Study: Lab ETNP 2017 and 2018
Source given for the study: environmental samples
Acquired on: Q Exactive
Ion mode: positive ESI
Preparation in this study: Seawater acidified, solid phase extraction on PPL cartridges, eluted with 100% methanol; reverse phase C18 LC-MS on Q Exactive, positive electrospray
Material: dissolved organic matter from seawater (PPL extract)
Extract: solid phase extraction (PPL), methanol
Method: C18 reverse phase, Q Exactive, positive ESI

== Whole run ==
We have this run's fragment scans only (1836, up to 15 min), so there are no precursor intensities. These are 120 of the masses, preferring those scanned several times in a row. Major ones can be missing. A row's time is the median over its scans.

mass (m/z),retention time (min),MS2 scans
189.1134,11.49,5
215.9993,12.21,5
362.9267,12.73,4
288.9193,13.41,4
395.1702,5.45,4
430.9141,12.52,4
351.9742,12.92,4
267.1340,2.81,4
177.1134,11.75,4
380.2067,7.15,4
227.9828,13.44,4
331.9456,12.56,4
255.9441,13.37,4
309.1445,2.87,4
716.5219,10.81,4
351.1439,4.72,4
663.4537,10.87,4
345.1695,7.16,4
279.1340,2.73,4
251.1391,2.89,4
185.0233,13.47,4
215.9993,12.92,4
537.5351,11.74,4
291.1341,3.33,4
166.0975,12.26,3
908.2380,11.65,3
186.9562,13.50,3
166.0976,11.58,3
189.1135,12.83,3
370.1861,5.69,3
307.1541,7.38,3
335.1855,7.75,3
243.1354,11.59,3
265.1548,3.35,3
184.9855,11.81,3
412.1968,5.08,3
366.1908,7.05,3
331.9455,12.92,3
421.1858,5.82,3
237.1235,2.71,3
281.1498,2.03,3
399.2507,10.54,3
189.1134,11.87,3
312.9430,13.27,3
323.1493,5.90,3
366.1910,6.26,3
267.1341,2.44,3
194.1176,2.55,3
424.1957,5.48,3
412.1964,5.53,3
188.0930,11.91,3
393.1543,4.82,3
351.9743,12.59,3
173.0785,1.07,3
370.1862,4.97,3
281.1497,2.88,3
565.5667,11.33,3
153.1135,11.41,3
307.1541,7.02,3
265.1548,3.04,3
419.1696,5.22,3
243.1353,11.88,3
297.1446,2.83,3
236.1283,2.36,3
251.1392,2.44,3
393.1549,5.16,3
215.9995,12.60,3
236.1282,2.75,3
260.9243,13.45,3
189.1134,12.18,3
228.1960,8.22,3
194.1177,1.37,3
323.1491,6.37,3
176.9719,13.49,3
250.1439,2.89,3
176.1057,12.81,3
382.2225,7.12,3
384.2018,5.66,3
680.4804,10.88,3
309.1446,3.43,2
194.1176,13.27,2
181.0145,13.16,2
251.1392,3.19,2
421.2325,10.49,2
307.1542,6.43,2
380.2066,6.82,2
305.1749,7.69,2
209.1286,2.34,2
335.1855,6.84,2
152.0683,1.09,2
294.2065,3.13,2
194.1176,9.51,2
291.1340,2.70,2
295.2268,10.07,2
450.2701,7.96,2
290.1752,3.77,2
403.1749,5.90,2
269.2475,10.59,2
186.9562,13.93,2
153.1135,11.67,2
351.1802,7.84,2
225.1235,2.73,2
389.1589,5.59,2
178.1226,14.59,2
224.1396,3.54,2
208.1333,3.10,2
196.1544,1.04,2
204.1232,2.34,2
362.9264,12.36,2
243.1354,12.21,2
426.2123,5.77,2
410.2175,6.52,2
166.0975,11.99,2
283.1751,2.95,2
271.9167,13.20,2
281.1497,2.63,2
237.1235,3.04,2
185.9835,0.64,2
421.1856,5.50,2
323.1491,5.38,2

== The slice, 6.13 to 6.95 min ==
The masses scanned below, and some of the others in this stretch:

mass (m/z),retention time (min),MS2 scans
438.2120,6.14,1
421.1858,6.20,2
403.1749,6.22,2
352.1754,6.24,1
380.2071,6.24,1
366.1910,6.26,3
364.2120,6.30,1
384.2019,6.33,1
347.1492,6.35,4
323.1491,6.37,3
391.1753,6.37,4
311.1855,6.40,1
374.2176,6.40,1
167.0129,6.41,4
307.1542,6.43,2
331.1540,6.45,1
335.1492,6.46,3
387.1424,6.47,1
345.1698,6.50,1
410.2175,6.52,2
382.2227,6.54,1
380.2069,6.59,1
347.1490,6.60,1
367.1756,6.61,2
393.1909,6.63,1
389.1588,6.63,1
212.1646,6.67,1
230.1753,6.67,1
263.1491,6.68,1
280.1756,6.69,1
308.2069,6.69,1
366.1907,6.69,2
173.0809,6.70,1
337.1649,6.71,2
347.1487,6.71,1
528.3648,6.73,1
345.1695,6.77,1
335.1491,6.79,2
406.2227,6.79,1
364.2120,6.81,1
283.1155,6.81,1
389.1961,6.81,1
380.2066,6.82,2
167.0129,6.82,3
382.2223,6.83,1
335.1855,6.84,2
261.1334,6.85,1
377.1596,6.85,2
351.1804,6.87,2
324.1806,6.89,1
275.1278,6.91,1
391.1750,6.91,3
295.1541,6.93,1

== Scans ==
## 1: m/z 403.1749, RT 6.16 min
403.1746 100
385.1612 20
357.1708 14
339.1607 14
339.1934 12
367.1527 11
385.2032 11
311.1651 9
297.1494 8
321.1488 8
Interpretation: Tentative composition C22H27O7+. This scan alone may not settle the call. Confidence 0.82.
Assigned peaks:
403.1746 C22H27O7+ precursor
357.1708 C21H25O5+
339.1607 C21H23O4+
321.1488 C21H21O3+
311.1651 C20H23O3+
297.1494 C19H21O3+

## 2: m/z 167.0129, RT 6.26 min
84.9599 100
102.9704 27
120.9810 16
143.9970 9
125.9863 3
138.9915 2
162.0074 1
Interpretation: Likely inorganic or metal-containing ion. Confidence 0.80.

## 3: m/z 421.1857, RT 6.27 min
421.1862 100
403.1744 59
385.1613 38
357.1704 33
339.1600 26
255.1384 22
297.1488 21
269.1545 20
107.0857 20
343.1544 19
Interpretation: Ion C22H29O8+, likely [M+H]+ of C22H28O8; structure open. Confidence 0.85.
Structure candidates for C22H28O8 [M+H]+, most likely first:
0.10 CC1CC12C(=O)C1=C(C(=O)C2O)C2(C)CCCC(C)(CC(=O)O)C2C(O)C1OC=O
0.90 other
Assigned peaks:
421.1862 C22H29O8+ precursor
403.1744 C22H27O7+
357.1704 C21H25O5+
343.1544 C20H23O5+
339.1600 C21H23O4+
297.1488 C19H21O3+
269.1545 C18H21O2+
255.1384 C17H19O2+
107.0857 C8H11+

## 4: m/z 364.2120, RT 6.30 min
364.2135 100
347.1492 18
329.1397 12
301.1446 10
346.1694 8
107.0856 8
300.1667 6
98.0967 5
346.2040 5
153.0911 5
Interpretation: Tentative composition C20H30NO5+. Confidence 0.63.
Assigned peaks:
364.2135 C20H30NO5+ precursor
301.1446 C18H21O4+
153.0911 C9H13O2+
107.0856 C8H11+
98.0967 C6H12N+

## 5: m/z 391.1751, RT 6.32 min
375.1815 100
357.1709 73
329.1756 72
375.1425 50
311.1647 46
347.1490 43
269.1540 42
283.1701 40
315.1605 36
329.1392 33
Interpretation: Tentative composition C21H27O7+. Confidence 0.75.
Assigned peaks:
347.1490 C19H23O6+
329.1756 C20H25O4+
329.1392 C19H21O5+
315.1605 C19H23O4+
311.1647 C20H23O3+
283.1701 C19H23O2+
269.1540 C18H21O2+

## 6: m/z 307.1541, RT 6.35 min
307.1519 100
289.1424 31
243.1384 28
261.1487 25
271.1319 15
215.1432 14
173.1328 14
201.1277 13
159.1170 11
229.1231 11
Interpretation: Neutral losses: CH2O2 to 261.1487, CH2O2 + H2O to 243.1384. By mass alone: 173.1328 C13H17+, 159.1170 C12H15+.

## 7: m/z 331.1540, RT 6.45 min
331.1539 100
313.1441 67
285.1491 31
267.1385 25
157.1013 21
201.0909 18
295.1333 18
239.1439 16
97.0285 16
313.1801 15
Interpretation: Ion formula C19H23O5+; adduct and structure open. Confidence 1.00.
Assigned peaks:
331.1539 C19H23O5+ precursor
313.1441 C19H21O4+
295.1333 C19H19O3+
285.1491 C18H21O3+
267.1385 C18H19O2+
239.1439 C17H19O+
201.0909 C13H13O2+
157.1013 C12H13+
97.0285 C5H5O2+

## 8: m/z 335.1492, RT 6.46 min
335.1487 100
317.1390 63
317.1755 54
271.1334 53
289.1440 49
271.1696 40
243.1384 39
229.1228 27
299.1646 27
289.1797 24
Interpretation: Ion C18H23O6+, likely [M+H]+ of C18H22O6; structure open. Confidence 0.74.
Assigned peaks:
335.1487 C18H23O6+ precursor
317.1390 C18H21O5+
289.1440 C17H21O4+
271.1334 C17H19O3+
243.1384 C16H19O2+
229.1228 C15H17O2+

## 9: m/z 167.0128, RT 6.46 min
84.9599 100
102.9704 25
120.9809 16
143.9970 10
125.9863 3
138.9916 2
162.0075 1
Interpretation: Likely inorganic or metal-containing ion. Confidence 0.80.

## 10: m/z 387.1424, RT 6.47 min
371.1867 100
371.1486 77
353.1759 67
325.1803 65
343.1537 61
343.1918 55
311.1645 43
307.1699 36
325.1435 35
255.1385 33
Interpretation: Neutral losses: CO2 to 343.1537.

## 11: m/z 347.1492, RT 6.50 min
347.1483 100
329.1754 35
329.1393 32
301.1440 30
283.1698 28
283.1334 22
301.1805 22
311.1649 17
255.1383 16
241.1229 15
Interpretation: Ion C19H23O6+, likely [M+H]+ of C19H22O6; structure open. Confidence 0.77.
Structure candidates for C19H22O6 [M+H]+, most likely first:
0.08 Gibberellic acid, C=C1CC23CC1(O)CCC2C12C=CC(O)C(C)(C(=O)O1)C2C3C(=O)O
0.06 Ponalactone A, CC(C)C1OC(=O)C=C2C1=CC1OC(=O)C3(C)C(O)C4OC4C2(C)C13
0.86 other
Assigned peaks:
347.1483 C19H23O6+ precursor
329.1393 C19H21O5+
301.1440 C18H21O4+
283.1334 C18H19O3+
255.1383 C17H19O2+
241.1229 C16H17O2+

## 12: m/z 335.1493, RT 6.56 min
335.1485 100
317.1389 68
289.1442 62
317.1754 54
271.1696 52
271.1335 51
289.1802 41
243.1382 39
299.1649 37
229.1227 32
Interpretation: Ion C18H23O6+, likely [M+H]+ of C18H22O6; structure open. Confidence 0.74.
Assigned peaks:
335.1485 C18H23O6+ precursor
317.1389 C18H21O5+
289.1442 C17H21O4+
271.1335 C17H19O3+
243.1382 C16H19O2+
229.1227 C15H17O2+

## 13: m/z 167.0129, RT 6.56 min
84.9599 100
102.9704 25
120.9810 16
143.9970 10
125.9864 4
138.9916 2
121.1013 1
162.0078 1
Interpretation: Likely inorganic or metal-containing ion. Confidence 0.80.

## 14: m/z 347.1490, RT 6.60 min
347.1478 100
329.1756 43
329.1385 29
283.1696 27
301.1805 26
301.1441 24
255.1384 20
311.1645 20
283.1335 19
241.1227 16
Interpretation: Ion C19H23O6+, likely [M+H]+ of C19H22O6; structure open. Confidence 0.76.
Structure candidates for C19H22O6 [M+H]+, most likely first:
0.08 Gibberellic acid, C=C1CC23CC1(O)CCC2C12C=CC(O)C(C)(C(=O)O1)C2C3C(=O)O
0.06 Ponalactone A, CC(C)C1OC(=O)C=C2C1=CC1OC(=O)C3(C)C(O)C4OC4C2(C)C13
0.86 other
Assigned peaks:
347.1478 C19H23O6+ precursor
329.1385 C19H21O5+
301.1441 C18H21O4+
283.1335 C18H19O3+
255.1384 C17H19O2+
241.1227 C16H17O2+

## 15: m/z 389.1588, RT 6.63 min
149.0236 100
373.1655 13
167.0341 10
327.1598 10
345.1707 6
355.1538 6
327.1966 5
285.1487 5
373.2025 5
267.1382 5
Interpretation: Formula candidates: C21H25O7+, score 0.37.

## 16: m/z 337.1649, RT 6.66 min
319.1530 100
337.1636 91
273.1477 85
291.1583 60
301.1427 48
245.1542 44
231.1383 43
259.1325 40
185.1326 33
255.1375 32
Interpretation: Ion C18H25O6+, likely [M+H]+ of C18H24O6; structure open. Confidence 0.98.
Assigned peaks:
337.1636 C18H25O6+ precursor
301.1427 C18H21O4+
259.1325 C16H19O3+
255.1375 C17H19O2+
245.1542 C16H21O2+
231.1383 C15H19O2+
185.1326 C14H17+

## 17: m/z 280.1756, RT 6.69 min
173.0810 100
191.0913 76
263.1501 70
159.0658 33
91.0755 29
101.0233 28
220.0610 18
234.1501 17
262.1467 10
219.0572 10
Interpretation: Ion C12H26NO6+, likely [M+NH4]+ of C12H22O6; structure open. Confidence 0.98.
Structure candidates for C12H22O6 [M+NH4]+, most likely first:
0.15 bis(2-methoxypropyl) butanedioate, COC(C)COC(=O)CCC(=O)OCC(C)OC
0.13 bis(3-methoxypropyl) butanedioate, COCCCOC(=O)CCC(=O)OCCCOC (in silico)
0.03 bis(2-methoxypropyl) 2-methylpropanedioate, COC(C)COC(=O)C(C)C(=O)OCC(C)OC
0.03 bis(1-methoxypropan-2-yl) butanedioate, COCC(C)OC(=O)CCC(=O)OC(C)COC (in silico)
0.66 other
Assigned peaks:
263.1501 C12H23O6+
191.0913 C8H15O5+
101.0233 C4H5O3+
91.0755 C4H11O2+

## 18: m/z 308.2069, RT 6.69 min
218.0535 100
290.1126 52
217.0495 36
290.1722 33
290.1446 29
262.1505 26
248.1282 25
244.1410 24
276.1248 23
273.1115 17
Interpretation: No annotation.

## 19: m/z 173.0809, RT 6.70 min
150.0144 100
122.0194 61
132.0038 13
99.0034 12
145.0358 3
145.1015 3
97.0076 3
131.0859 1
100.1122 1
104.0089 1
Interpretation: Ion formula C8H13O4+; adduct and structure open. This ion alone may not settle the call. Much of the strong signal is not assigned to this ion.

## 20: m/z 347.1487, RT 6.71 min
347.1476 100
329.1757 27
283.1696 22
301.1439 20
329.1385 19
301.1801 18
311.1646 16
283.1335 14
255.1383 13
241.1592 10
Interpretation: Ion C19H23O6+, likely [M+H]+ of C19H22O6; structure open. Confidence 0.92.
Assigned peaks:
347.1476 C19H23O6+ precursor
329.1385 C19H21O5+
301.1439 C18H21O4+
283.1335 C18H19O3+
255.1383 C17H19O2+
241.1592 C17H21O+

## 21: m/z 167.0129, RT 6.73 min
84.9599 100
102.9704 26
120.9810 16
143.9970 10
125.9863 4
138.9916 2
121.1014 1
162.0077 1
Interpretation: Likely inorganic or metal-containing ion. Confidence 0.80.

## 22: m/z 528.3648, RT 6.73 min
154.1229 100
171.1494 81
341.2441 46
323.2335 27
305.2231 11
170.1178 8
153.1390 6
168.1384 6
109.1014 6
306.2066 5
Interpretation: By mass alone: 171.1494 C9H19N2O+, 170.1178 C9H16NO2+, 168.1384 C10H18NO+, 154.1229 C9H16NO+, 153.1390 C9H17N2+, 109.1014 C8H13+. Formula candidates: C27H50N3O7+, score 0.18.

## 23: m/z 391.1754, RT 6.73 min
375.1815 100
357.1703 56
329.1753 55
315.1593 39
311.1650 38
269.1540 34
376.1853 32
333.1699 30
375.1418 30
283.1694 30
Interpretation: Tentative composition C21H27O7+. Confidence 0.75.
Assigned peaks:
333.1699 C19H25O5+
329.1753 C20H25O4+
315.1593 C19H23O4+
311.1650 C20H23O3+
283.1694 C19H23O2+
269.1540 C18H21O2+

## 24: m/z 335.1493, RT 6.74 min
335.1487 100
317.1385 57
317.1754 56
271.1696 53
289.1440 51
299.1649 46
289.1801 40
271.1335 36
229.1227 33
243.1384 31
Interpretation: Ion C18H23O6+, likely [M+H]+ of C18H22O6; structure open. Confidence 0.73.
Assigned peaks:
335.1487 C18H23O6+ precursor
317.1385 C18H21O5+
289.1440 C17H21O4+
271.1335 C17H19O3+
243.1384 C16H19O2+
229.1227 C15H17O2+

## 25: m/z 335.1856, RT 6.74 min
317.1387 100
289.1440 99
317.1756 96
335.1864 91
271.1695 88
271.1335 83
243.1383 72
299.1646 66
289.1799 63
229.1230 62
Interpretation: Ion formula C19H27O5+; adduct and structure open. Confidence 1.00.
Assigned peaks:
335.1864 C19H27O5+ precursor
317.1756 C19H25O4+
299.1646 C19H23O3+
289.1799 C18H25O3+
289.1440 C17H21O4+
271.1695 C18H23O2+
271.1335 C17H19O3+
243.1383 C16H19O2+
229.1230 C15H17O2+

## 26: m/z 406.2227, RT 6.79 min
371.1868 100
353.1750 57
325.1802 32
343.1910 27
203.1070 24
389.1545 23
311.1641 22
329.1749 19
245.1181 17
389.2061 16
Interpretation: Ion C22H32NO6+, likely [M+NH4]+ of C22H28O6; structure open. Confidence 0.98.
Assigned peaks:
371.1868 C22H27O5+
353.1750 C22H25O4+
343.1910 C21H27O4+
329.1749 C20H25O4+
325.1802 C21H25O3+
311.1641 C20H23O3+
245.1181 C15H17O3+
203.1070 C13H15O2+

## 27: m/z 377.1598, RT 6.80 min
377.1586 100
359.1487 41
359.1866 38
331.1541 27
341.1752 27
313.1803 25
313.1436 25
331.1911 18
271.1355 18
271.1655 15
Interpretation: [M+H]+ of C20H24O7; a weak lead is Ailanthone, C=C1C(O)C2(O)OCC34C(CC5C(C)=CC(=O)C(O)C5(C)C23)OC(=O)CC14 or something close to it. Confidence 0.51.
Assigned peaks:
377.1586 C20H25O7+ precursor
359.1487 C20H23O6+
331.1541 C19H23O5+
313.1436 C19H21O4+

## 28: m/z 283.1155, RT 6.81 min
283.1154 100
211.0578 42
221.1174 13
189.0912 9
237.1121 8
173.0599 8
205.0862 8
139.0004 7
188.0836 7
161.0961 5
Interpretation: Tentative composition C12H20NaO6+. Confidence 0.56.
Assigned peaks:
283.1154 C12H20NaO6+ precursor
211.0578 C8H12NaO5+
205.0862 C12H13O3+
189.0912 C12H13O2+
188.0836 C12H12O2+•
173.0599 C11H9O2+
161.0961 C11H13O+
139.0004 C4H4NaO4+

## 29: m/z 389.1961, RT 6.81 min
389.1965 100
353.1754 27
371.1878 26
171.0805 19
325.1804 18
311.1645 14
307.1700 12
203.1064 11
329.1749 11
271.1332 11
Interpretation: Comes out with scan 26, and together they fit one molecule, C22H28O6, as [M+NH4]+ there and [M+H]+ here. The ion is then C22H29O6+.
Assigned peaks:
389.1965 C22H29O6+ precursor
353.1754 C22H25O4+
329.1749 C20H25O4+
325.1804 C21H25O3+
311.1645 C20H23O3+
307.1700 C21H23O2+
271.1332 C17H19O3+
203.1064 C13H15O2+
171.0805 C12H11O+

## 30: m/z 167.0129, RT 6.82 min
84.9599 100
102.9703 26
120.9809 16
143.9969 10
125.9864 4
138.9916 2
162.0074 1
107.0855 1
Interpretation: Likely inorganic or metal-containing ion. Confidence 0.80.

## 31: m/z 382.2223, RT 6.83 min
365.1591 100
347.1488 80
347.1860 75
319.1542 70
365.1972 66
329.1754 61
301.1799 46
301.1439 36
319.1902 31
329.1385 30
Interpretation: Ion C20H32NO6+, likely [M+NH4]+ of C20H28O6; structure open. Confidence 0.95.
Assigned peaks:
365.1972 C20H29O6+
347.1860 C20H27O5+
329.1754 C20H25O4+
319.1902 C19H27O4+
319.1542 C18H23O5+
301.1799 C19H25O3+
301.1439 C18H21O4+

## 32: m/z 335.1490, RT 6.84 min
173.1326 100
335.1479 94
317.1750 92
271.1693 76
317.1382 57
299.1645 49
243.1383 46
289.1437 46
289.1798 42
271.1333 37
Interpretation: Ion C18H23O6+, likely [M+H]+ of C18H22O6; structure open. Confidence 0.72.
Assigned peaks:
335.1479 C18H23O6+ precursor
317.1382 C18H21O5+
289.1437 C17H21O4+
271.1333 C17H19O3+
243.1383 C16H19O2+
173.1326 C13H17+

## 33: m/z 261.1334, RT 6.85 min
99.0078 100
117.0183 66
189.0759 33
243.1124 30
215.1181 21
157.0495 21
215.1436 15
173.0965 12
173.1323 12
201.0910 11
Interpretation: Ion C12H21O6+, likely [M+H]+ of C12H20O6; structure open. This scan alone may not settle the call. Confidence 0.85.
Assigned peaks:
189.0759 C8H13O5+
157.0495 C7H9O4+
117.0183 C4H5O4+
99.0078 C4H3O3+

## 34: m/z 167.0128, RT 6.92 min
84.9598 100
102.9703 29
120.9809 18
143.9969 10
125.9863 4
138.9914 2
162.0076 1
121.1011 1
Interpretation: Likely inorganic or metal-containing ion. Confidence 0.80.

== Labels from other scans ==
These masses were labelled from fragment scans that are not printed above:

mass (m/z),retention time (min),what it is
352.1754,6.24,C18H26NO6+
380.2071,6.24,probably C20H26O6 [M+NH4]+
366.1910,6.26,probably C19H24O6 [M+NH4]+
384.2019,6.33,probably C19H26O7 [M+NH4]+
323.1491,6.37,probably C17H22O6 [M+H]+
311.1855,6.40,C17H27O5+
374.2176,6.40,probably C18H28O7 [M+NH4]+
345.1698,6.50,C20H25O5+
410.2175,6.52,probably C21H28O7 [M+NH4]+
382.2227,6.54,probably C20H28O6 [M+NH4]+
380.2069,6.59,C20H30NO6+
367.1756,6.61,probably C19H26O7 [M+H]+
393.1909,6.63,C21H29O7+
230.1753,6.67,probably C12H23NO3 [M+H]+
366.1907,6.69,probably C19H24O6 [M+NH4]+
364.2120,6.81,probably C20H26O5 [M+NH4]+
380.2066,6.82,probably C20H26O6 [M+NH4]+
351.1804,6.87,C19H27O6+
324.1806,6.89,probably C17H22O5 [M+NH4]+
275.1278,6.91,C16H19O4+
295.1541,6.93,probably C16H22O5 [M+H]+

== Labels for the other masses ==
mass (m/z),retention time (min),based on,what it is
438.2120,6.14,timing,probably [M+NH4]+ of the molecule that gives 421.1858 (C22H28O8)
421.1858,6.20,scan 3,probably C22H28O8 [M+H]+
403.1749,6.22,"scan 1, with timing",probably [M+H-H2O]+ of the molecule that gives 421.1858 (C22H28O8)
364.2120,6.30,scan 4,tentatively C20H30NO5+
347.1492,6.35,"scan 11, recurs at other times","probably C19H22O6 [M+H]+ (perhaps background, or a peak's tail)"
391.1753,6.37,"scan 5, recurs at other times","tentatively C21H27O7+ (perhaps background, or a peak's tail)"
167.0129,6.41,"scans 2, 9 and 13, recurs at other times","probably an inorganic or metal-containing ion (perhaps background, or a peak's tail)"
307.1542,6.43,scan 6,not assigned
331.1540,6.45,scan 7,C19H23O5+
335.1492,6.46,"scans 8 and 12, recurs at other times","probably C18H22O6 [M+H]+ (perhaps background, or a peak's tail)"
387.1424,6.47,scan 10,not assigned
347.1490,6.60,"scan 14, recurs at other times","probably C19H22O6 [M+H]+ (perhaps background, or a peak's tail)"
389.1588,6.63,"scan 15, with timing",probably [M+Na]+ of the molecule that gives 367.1756 (C19H26O7)
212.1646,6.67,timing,probably [M+H-H2O]+ of the molecule that gives 230.1753 (C12H23NO3)
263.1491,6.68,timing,probably [M+H]+ of the molecule that gives 280.1756 (C12H22O6)
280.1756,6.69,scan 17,probably C12H22O6 [M+NH4]+
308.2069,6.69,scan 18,not assigned
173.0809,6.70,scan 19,probably C8H13O4+ (the spectrum may be mixed)
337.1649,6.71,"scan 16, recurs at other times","probably C18H24O6 [M+H]+ (perhaps background, or a peak's tail)"
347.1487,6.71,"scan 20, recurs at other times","probably C19H22O6 [M+H]+ (perhaps background, or a peak's tail)"
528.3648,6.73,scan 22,not assigned
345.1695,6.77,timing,probably [M+H-H2O]+ of the molecule that gives 380.2066 (C20H26O6)
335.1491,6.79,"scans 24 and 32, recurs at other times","probably C18H22O6 [M+H]+ (perhaps background, or a peak's tail)"
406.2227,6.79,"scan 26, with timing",probably [M+NH4]+ of the molecule that gives 389.1961 (C22H28O6)
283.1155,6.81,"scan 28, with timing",probably [M+Na]+ of the molecule that gives 261.1334 (C12H20O6)
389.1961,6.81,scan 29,probably C22H28O6 [M+H]+
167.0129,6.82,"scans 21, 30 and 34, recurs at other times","probably an inorganic or metal-containing ion (perhaps background, or a peak's tail)"
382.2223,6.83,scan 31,probably C20H28O6 [M+NH4]+
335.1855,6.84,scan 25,C19H27O5+
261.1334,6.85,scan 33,probably C12H20O6 [M+H]+
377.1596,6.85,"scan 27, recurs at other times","tentatively Ailanthone or an isomer, C20H24O7 [M+H]+ (perhaps background, or a peak's tail)"
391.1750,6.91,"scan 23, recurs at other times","tentatively C21H27O7+ (perhaps background, or a peak's tail)"

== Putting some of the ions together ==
- At 6.20 min, 3 masses probably come from one molecule, C22H28O8: 421.1858 [M+H]+, 438.2120 [M+NH4]+ and 403.1749 [M+H-H2O]+.
- At 6.61 min, 2 masses probably come from one molecule, C19H26O7: 367.1756 [M+H]+ and 389.1588 [M+Na]+.
- At 6.67 min, 2 masses probably come from one molecule, C12H23NO3: 230.1753 [M+H]+ and 212.1646 [M+H-H2O]+.
- At 6.69 min, 2 masses probably come from one molecule, C12H22O6: 280.1756 [M+NH4]+ and 263.1491 [M+H]+.
- At 6.81 min, 2 masses probably come from one molecule, C22H28O6: 389.1961 [M+H]+ and 406.2227 [M+NH4]+.
- At 6.82 min, 2 masses probably come from one molecule, C20H26O6: 380.2066 [M+NH4]+ and 345.1695 [M+H-H2O]+.
- At 6.85 min, 2 masses probably come from one molecule, C12H20O6: 261.1334 [M+H]+ and 283.1155 [M+Na]+.